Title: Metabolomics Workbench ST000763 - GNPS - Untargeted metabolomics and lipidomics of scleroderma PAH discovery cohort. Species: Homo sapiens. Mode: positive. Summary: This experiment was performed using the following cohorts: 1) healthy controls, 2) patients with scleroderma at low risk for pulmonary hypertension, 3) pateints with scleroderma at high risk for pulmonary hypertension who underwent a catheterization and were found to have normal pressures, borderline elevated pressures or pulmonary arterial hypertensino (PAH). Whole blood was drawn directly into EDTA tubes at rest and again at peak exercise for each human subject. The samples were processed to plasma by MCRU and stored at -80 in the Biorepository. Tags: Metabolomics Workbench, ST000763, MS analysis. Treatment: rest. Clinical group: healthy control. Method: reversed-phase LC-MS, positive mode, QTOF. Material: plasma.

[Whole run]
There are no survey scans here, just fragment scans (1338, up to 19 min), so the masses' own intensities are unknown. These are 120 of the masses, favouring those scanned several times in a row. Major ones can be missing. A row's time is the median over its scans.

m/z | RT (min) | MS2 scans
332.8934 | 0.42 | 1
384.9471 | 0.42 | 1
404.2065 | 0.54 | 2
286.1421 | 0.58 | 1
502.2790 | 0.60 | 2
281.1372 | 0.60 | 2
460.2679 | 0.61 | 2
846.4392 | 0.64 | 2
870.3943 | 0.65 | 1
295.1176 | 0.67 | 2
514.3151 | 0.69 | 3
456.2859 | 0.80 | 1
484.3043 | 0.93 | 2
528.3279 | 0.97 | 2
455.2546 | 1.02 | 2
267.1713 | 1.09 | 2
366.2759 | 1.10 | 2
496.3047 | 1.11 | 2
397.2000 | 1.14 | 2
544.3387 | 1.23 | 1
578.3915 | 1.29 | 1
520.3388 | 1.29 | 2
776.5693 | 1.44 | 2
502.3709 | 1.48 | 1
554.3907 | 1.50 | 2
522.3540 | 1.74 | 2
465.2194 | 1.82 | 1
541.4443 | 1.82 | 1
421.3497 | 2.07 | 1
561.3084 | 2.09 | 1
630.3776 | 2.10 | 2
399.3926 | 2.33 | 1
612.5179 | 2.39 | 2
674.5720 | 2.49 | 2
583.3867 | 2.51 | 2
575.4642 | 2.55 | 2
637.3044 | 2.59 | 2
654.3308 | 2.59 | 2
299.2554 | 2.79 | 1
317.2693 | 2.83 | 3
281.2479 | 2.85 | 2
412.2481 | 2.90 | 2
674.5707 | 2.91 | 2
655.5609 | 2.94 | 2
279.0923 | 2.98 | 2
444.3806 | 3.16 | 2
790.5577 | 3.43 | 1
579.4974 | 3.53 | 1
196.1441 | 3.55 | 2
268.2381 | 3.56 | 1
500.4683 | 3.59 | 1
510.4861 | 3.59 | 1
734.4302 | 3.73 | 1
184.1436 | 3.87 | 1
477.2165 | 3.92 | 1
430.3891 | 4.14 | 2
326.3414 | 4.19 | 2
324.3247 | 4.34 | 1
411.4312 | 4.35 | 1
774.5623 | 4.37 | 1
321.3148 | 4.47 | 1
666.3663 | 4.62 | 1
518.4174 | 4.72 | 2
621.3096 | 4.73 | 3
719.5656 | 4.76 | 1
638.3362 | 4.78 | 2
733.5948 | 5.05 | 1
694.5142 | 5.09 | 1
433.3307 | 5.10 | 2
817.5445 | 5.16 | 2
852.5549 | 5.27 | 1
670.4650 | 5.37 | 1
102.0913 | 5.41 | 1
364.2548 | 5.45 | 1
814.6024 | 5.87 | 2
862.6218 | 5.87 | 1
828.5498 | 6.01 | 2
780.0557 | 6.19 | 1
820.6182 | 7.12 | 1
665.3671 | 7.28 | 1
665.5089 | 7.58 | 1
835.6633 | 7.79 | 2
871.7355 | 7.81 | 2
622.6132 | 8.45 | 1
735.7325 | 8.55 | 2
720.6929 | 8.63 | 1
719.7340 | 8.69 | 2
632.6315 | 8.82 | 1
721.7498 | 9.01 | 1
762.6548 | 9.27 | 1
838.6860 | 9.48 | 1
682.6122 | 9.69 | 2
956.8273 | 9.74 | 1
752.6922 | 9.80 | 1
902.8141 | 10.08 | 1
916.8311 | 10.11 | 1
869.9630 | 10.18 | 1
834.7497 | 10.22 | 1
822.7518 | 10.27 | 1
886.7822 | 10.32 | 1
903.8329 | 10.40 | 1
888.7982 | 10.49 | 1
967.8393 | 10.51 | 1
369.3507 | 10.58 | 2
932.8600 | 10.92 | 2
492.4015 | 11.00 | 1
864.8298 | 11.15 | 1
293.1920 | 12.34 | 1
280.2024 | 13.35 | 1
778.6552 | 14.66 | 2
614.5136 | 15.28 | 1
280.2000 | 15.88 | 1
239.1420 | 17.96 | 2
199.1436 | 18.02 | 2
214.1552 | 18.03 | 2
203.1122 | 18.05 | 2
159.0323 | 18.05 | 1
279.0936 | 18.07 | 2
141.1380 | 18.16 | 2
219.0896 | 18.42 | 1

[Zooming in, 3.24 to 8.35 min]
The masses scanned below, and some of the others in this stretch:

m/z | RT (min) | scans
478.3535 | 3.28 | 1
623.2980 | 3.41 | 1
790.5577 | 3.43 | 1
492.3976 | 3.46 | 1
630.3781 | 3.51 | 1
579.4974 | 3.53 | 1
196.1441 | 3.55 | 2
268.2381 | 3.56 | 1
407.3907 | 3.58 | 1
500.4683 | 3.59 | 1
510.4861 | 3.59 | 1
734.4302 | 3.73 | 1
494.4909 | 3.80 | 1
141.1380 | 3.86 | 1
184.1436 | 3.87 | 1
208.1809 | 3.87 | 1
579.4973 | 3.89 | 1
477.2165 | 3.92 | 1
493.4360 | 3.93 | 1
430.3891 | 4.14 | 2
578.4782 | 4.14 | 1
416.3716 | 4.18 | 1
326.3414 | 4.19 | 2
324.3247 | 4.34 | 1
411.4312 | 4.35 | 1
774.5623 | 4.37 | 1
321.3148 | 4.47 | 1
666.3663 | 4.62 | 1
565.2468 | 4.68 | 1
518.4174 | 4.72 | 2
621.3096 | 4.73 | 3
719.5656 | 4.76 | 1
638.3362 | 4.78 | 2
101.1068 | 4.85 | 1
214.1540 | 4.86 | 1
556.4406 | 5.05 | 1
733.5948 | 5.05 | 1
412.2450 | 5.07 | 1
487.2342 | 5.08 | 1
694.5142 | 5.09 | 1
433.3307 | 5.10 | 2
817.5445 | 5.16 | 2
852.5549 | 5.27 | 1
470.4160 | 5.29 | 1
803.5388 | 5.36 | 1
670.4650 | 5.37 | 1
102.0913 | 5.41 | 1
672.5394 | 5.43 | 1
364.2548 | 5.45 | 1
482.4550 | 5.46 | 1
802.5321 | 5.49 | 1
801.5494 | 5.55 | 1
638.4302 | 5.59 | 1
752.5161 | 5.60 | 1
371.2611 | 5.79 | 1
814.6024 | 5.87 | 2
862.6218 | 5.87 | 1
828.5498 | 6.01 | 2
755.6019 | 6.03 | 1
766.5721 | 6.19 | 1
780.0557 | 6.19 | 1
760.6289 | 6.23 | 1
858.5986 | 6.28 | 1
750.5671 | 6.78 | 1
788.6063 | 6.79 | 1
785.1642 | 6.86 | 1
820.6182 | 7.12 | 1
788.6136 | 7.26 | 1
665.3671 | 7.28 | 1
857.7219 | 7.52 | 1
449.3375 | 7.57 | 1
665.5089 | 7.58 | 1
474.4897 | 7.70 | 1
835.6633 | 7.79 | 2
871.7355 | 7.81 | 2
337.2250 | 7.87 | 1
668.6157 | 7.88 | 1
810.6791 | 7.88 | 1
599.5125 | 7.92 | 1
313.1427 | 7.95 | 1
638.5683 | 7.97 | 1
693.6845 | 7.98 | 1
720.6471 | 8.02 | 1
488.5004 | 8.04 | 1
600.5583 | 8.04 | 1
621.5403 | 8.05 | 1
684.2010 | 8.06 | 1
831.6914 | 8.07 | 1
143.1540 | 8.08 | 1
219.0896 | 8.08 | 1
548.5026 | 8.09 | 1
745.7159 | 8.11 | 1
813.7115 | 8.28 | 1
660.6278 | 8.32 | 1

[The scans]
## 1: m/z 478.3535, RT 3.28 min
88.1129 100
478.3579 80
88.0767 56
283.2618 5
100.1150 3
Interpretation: Small ions: 88.1129 C5H14N+, 88.0767 C4H10NO+. Ranked ion formulas (unconfirmed): C28H48NO5+ 0.22. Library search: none.

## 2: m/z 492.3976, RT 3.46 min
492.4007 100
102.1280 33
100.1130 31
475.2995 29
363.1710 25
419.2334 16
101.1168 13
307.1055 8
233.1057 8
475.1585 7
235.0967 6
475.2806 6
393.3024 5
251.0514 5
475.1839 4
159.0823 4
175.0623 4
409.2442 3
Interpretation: Best ion formula, uncertain: C28H55NNaO4+. Another ion of the same compound would help confirm this.

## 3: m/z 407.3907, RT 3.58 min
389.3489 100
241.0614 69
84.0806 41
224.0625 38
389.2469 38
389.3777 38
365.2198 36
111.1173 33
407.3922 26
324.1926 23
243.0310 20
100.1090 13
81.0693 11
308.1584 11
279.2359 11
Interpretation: Small ions: 111.1173 C8H15+, 84.0806 C5H10N+. Formula: undetermined. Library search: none.

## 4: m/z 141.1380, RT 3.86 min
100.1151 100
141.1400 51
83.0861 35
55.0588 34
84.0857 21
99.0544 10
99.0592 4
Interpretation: Best ion formula, uncertain: C8H17N2+. Much of the strong signal is not assigned to this ion.

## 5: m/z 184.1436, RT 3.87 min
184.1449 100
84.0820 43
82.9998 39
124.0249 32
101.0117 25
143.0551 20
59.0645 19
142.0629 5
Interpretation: Best ion formula, uncertain: C9H18N3O+. Another ion of the same compound would help confirm this.

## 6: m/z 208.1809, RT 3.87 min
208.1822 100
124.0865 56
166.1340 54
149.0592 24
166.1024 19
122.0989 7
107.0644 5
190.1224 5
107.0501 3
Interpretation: Ion C12H22N3+, likely [M+H]+ of C12H21N3; structure open.
Fragment ions: 208.1822 precursor; 166.1340 C9H16N3+ loss of C3H6; 124.0865 C6H10N3+ loss of C6H12

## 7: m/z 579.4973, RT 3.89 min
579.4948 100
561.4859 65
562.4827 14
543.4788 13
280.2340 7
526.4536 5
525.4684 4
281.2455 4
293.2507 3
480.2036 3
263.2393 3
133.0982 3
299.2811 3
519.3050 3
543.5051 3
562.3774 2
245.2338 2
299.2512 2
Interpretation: Ion formula C36H67O5+; adduct and structure open.
Fragment ions: 579.4948 precursor; 561.4859 C36H65O4+ loss of H2O; 543.4788 C36H63O3+ loss of 2 H2O; 525.4684 C36H61O2+ loss of 3 H2O

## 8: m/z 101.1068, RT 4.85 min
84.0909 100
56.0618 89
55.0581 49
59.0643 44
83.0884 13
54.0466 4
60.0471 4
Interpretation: Best ion formula, uncertain: C5H13N2+. Possibly formed in the source.

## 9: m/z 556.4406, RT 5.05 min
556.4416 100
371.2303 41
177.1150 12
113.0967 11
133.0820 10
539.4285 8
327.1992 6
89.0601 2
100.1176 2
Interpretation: Ion formula C28H62NO9+; adduct and structure open. Likely class: Organooxygen compounds.
Fragment ions: 556.4416 precursor; 371.2303 C16H35O9+; 177.1150 C11H15NO+•; 113.0967 C7H13O+; 89.0601 C4H9O2+

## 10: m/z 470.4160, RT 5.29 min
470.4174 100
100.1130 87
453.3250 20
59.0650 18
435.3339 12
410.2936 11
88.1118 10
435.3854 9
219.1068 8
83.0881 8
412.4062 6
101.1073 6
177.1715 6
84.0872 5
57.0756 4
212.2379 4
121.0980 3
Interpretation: Small ions: 101.1073 C5H13N2+, 100.1130 C6H14N+, 88.1118 C5H14N+. Ranked ion formulas (unconfirmed): C28H56NO4+ 0.22. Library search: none.

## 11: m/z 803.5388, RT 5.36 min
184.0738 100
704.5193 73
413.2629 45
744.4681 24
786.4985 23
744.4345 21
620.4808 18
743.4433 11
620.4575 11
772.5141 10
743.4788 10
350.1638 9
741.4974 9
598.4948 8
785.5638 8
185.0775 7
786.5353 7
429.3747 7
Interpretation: Best ion formula, uncertain: C44H78NNaO8P+. What was isolated is the M+1 isotope of that ion.

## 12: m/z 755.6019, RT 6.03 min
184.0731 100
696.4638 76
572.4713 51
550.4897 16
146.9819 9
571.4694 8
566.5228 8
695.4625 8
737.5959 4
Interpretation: Ion C43H84N2O6P+, likely [M+H]+ of C43H83N2O6P; structure open. Likely class: Sphingolipids.
Fragment ions: 184.0731 C5H15NO4P+

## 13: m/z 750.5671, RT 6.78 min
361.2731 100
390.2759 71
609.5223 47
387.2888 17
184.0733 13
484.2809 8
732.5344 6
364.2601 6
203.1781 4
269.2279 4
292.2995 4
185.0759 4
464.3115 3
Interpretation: Best ion formula, uncertain: C40H81NO9P+. Likely class: Glycerophospholipids.
Fragment ions: 609.5223 C34H74O6P+; 390.2759 C20H41NO4P+; 387.2888 C25H39O3+; 364.2601 C18H39NO4P+; 361.2731 C23H37O3+; 269.2279 C20H29+; 184.0733 C5H15NO4P+

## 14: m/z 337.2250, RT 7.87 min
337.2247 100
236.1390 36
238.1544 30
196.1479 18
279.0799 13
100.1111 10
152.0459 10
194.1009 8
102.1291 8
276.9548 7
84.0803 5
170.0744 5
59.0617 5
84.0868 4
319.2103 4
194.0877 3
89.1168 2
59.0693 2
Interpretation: Small ions: 100.1111 C6H14N+, 84.0803 C5H10N+. Formula: undetermined. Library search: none.

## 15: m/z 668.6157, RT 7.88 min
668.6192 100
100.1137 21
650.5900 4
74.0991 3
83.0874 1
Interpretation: Best ion formula, uncertain: C41H82NO5+. This scan alone may not settle the call.

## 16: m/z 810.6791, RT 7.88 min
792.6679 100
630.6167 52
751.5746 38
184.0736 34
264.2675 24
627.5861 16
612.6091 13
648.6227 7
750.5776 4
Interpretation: Losses from the precursor: H2O to 792.6679, C6H12O6 to 630.6167. Formula: undetermined. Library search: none.

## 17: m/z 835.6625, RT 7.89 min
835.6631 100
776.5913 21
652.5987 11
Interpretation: Lipid SM 42:2;O2 (C47H93N2O6P, [M+Na]+); chains and positions are not fixed.
Fragment ions: 835.6631 precursor; 776.5913 C44H84NNaO6P+ loss of C3H9N

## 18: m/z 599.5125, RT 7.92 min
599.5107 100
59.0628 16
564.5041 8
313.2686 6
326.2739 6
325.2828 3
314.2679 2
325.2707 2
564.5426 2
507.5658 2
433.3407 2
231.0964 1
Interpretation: Best ion formula, uncertain: C38H67N2O3+. Another ion of the same compound would help confirm this.

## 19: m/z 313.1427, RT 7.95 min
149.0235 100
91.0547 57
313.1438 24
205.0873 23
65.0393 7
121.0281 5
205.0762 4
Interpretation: [M+H]+ of C19H20O4; probably Benzyl butyl phthalate, CCCCOC(=O)c1ccccc1C(=O)OCc1ccccc1 or a near isomer. Likely class: Benzene and substituted derivatives.
Possible structures for C19H20O4 [M+H]+ (probability): 0.45 Benzyl butyl phthalate, CCCCOC(=O)c1ccccc1C(=O)OCc1ccccc1; 0.55 not listed
Fragment ions: 313.1438 precursor; 205.0873 C12H13O3+; 149.0235 C8H5O3+; 121.0281 C7H5O2+; 91.0547 C7H7+; 65.0393 C5H5+

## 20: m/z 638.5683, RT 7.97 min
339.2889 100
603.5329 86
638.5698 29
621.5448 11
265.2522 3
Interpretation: Fragments are those of a diacylglycerol. Mass fits DG 18:1_18:1, C39H72O5, as [M+NH4]+. Chain lengths come from the fragments; sn-positions and double-bond positions are open.
Fragment ions: 638.5698 precursor; 621.5448 C39H73O5+ loss of NH3; 603.5329 C39H71O4+ loss of H2O + NH3; 339.2889 C21H39O3+

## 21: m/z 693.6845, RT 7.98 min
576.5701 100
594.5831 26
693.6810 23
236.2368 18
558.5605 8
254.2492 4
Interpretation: Ranked ion formulas (unconfirmed): C44H89N2O3+ 0.67. Top candidate: [M+H]+ of C44H88N2O3. Assuming C44H89N2O3+: assigned product ions: 594.5831 C38H76NO3+, 576.5701 C38H74NO2+, 236.2368 C16H30N+. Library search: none.

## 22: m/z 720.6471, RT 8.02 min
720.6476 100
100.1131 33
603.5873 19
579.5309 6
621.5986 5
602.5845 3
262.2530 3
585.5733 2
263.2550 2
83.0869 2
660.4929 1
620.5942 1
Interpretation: Ion C45H86NO5+, likely [M+H]+ of C45H85NO5; structure open.
Possible structures for C45H85NO5 [M+H]+ (probability): 0.25 CCCCCCCCC=CCCCCCCCC(=O)OCC(COCCN(CC)CC)OC(=O)CCCCCCCC=CCCCCCCCC; 0.75 not listed
Fragment ions: 720.6476 precursor; 621.5986 C44H77O+; 603.5873 C44H75+; 602.5845 C40H76NO2+; 262.2530 C18H32N+; 100.1131 C6H14N+

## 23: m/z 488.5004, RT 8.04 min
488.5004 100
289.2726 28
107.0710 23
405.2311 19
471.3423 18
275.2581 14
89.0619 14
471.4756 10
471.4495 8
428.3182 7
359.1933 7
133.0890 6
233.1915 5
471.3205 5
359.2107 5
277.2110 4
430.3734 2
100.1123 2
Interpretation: Ion formula C30H66NO3+; adduct and structure open. This scan alone may not settle the call.

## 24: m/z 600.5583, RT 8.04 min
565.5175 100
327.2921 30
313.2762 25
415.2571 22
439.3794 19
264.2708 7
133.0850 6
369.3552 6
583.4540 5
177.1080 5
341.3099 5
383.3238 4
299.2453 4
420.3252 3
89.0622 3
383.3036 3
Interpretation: Ranked ion formulas (unconfirmed): C36H74NO5+ 0.19. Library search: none.

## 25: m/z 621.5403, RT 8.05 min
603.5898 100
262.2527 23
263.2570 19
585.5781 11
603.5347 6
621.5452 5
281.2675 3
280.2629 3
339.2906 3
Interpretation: Elutes with scan 20, and the two masses fit one molecule, C39H72O5, as [M+NH4]+ there and [M+H]+ here. The ion is then C39H73O5+.

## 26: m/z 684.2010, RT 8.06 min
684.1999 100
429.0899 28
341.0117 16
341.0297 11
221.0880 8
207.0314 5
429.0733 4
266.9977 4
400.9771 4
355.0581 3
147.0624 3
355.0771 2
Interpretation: Likely siloxane background ion.

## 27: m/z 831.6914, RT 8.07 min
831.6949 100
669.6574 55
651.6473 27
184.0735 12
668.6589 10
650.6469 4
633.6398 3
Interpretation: Tentatively the lipid SM 42:1;O3 (C47H95N2O7P, [M+H]+). This scan alone may not settle the call.
Fragment ions: 831.6949 precursor; 669.6574 C46H85O2+; 651.6473 C46H83O+; 650.6469 C42H84NO3+; 184.0735 C5H15NO4P+

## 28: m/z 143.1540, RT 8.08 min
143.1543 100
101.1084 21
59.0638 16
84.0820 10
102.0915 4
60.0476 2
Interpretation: Ion C8H19N2+, likely [M+H]+ of C8H18N2; structure open. Likely class: Organonitrogen compounds.
Possible structures for C8H18N2 [M+H]+ (probability): 0.06 N,N'-di(propan-2-yl)ethene-1,2-diamine, CC(C)NC=CNC(C)C; 0.06 N,N'-di(propan-2-yl)ethanimidamide, CC(=NC(C)C)NC(C)C; 0.88 not listed
Fragment ions: 143.1543 precursor; 101.1084 C5H13N2+ loss of C3H6; 84.0820 C5H10N+ loss of C3H9N

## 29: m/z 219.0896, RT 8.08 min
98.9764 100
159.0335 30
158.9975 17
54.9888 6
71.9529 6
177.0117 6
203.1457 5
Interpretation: Likely metal adduct ion.

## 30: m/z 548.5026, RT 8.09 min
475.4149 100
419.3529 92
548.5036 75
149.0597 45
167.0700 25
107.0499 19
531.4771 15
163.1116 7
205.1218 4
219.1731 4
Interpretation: [M+NH4]+ of C35H62O3; probably Irganox 1076, CCCCCCCCCCCCCCCCCCOC(=O)CCc1cc(C(C)(C)C)c(O)c(C(C)(C)C)c1 or a near isomer. Likely class: Fatty Acyls.
Possible structures for C35H62O3 [M+NH4]+ (probability): 0.39 Irganox 1076, CCCCCCCCCCCCCCCCCCOC(=O)CCc1cc(C(C)(C)C)c(O)c(C(C)(C)C)c1; 0.03 octadecyl 3-(2,3-ditert-butyl-4-hydroxyphenyl)propanoate, CCCCCCCCCCCCCCCCCCOC(=O)CCc1ccc(O)c(C(C)(C)C)c1C(C)(C)C; 0.58 not listed
Fragment ions: 548.5036 precursor; 531.4771 C35H63O3+ loss of NH3; 475.4149 C31H55O3+ loss of C4H11N; 419.3529 C27H47O3+; 167.0700 C9H11O3+; 163.1116 C11H15O+; 149.0597 C9H9O2+; 107.0499 C7H7O+

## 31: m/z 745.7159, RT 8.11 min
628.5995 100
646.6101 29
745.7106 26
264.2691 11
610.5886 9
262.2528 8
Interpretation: Ranked ion formulas (unconfirmed): C48H93N2O3+ 0.72. Top candidate: [M+H]+ of C48H92N2O3. Assuming C48H93N2O3+: fragments: 646.6101 C42H80NO3+, 628.5995 C42H78NO2+, 264.2691 C18H34N+, 262.2528 C18H32N+. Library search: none.

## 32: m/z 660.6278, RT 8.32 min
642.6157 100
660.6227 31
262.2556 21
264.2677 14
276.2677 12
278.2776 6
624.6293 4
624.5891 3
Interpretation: Ion C43H82NO3+, likely [M+H]+ of C43H81NO3; structure open. Likely class: Sphingolipids.
Fragment ions: 660.6227 precursor; 642.6157 C43H80NO2+ loss of H2O; 276.2677 C19H34N+; 264.2677 C18H34N+

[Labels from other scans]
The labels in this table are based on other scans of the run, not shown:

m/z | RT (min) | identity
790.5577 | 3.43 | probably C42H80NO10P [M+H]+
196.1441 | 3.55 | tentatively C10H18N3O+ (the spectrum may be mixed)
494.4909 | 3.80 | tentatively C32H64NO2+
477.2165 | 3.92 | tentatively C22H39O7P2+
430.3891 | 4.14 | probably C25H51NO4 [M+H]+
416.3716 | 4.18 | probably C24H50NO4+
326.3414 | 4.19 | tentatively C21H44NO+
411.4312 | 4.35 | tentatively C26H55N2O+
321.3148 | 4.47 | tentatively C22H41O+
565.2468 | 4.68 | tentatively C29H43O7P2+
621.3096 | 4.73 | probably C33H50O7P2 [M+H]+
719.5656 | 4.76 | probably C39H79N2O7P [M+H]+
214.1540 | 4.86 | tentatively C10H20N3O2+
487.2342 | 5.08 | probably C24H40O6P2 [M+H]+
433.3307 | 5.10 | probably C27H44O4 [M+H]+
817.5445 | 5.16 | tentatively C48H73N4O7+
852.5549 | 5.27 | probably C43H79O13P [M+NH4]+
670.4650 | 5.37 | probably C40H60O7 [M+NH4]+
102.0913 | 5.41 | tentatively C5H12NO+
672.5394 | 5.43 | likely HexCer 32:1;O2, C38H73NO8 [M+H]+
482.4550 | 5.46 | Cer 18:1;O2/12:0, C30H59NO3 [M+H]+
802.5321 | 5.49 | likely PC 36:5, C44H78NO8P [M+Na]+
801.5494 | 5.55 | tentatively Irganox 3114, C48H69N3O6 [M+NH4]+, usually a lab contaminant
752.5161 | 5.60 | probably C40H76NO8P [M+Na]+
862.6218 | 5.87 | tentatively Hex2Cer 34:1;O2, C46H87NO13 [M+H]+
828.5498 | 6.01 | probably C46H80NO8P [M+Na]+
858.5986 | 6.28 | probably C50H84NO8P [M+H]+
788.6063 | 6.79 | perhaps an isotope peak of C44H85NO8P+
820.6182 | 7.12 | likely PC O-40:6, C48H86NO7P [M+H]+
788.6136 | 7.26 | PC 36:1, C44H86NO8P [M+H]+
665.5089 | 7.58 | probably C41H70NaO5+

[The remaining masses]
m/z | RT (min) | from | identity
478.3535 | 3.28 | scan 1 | not assigned
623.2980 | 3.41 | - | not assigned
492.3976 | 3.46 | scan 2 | tentatively C28H55NNaO4+
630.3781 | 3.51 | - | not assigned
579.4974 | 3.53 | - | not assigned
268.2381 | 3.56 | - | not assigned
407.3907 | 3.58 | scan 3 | not assigned
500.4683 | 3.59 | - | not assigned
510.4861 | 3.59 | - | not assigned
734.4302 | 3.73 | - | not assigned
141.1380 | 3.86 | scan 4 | tentatively C8H17N2+ (the spectrum may be mixed)
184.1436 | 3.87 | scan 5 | tentatively C9H18N3O+
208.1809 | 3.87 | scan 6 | probably C12H21N3 [M+H]+
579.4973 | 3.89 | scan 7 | C36H67O5+
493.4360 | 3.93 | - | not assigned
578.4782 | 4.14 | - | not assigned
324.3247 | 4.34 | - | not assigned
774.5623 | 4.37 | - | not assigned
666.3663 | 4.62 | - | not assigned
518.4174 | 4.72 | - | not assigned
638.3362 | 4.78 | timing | probably [M+NH4]+ of the molecule that gives 621.3096 (C33H50O7P2)
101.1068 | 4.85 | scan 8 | tentatively C5H13N2+
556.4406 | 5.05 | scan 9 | C28H62NO9+
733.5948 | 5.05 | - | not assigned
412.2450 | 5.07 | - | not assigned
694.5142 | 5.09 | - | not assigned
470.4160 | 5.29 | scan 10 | not assigned
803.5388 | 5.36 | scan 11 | perhaps an isotope peak of C44H78NNaO8P+
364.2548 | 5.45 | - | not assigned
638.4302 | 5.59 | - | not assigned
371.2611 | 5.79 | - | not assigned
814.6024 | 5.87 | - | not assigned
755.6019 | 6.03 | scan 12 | probably C43H83N2O6P [M+H]+
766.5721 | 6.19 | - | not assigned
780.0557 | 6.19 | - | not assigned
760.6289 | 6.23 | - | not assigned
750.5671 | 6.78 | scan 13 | tentatively C40H81NO9P+
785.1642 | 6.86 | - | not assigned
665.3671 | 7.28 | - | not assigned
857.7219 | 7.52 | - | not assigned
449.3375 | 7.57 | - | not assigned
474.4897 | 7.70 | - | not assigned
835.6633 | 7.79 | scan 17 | SM 42:2;O2, C47H93N2O6P [M+Na]+
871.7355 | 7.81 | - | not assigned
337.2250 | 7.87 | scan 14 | not assigned
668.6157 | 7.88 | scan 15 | tentatively C41H82NO5+
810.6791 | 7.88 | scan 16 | not assigned
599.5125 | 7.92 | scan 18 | tentatively C38H67N2O3+
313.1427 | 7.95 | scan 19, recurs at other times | likely Benzyl butyl phthalate or an isomer, C19H20O4 [M+H]+, usually a lab contaminant (perhaps background, or a peak's tail)
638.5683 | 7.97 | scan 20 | DG 18:1_18:1, C39H72O5 [M+NH4]+
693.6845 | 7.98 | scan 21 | not assigned
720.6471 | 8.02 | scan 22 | probably C45H85NO5 [M+H]+
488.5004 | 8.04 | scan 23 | probably C30H66NO3+
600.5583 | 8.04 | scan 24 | not assigned
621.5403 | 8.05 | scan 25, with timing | probably [M+H]+ of the molecule that gives 638.5683 (DG 18:1_18:1)
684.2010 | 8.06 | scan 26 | probably a siloxane background ion
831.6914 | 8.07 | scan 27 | tentatively SM 42:1;O3, C47H95N2O7P [M+H]+
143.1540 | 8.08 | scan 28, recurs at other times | probably C8H18N2 [M+H]+ (perhaps background, or a peak's tail)
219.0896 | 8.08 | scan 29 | probably a metal adduct ion
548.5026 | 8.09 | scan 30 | likely Irganox 1076 or an isomer, C35H62O3 [M+NH4]+, usually a lab contaminant
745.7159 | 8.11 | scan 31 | not assigned
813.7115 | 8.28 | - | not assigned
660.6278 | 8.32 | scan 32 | probably C43H81NO3 [M+H]+

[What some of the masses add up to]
- At 4.73 min, 2 masses probably come from one molecule, C33H50O7P2: 621.3096 [M+H]+ and 638.3362 [M+NH4]+.
- At 7.97 min, 2 masses probably come from one molecule, DG 18:1_18:1 (C39H72O5): 638.5683 [M+NH4]+ and 621.5403 [M+H]+.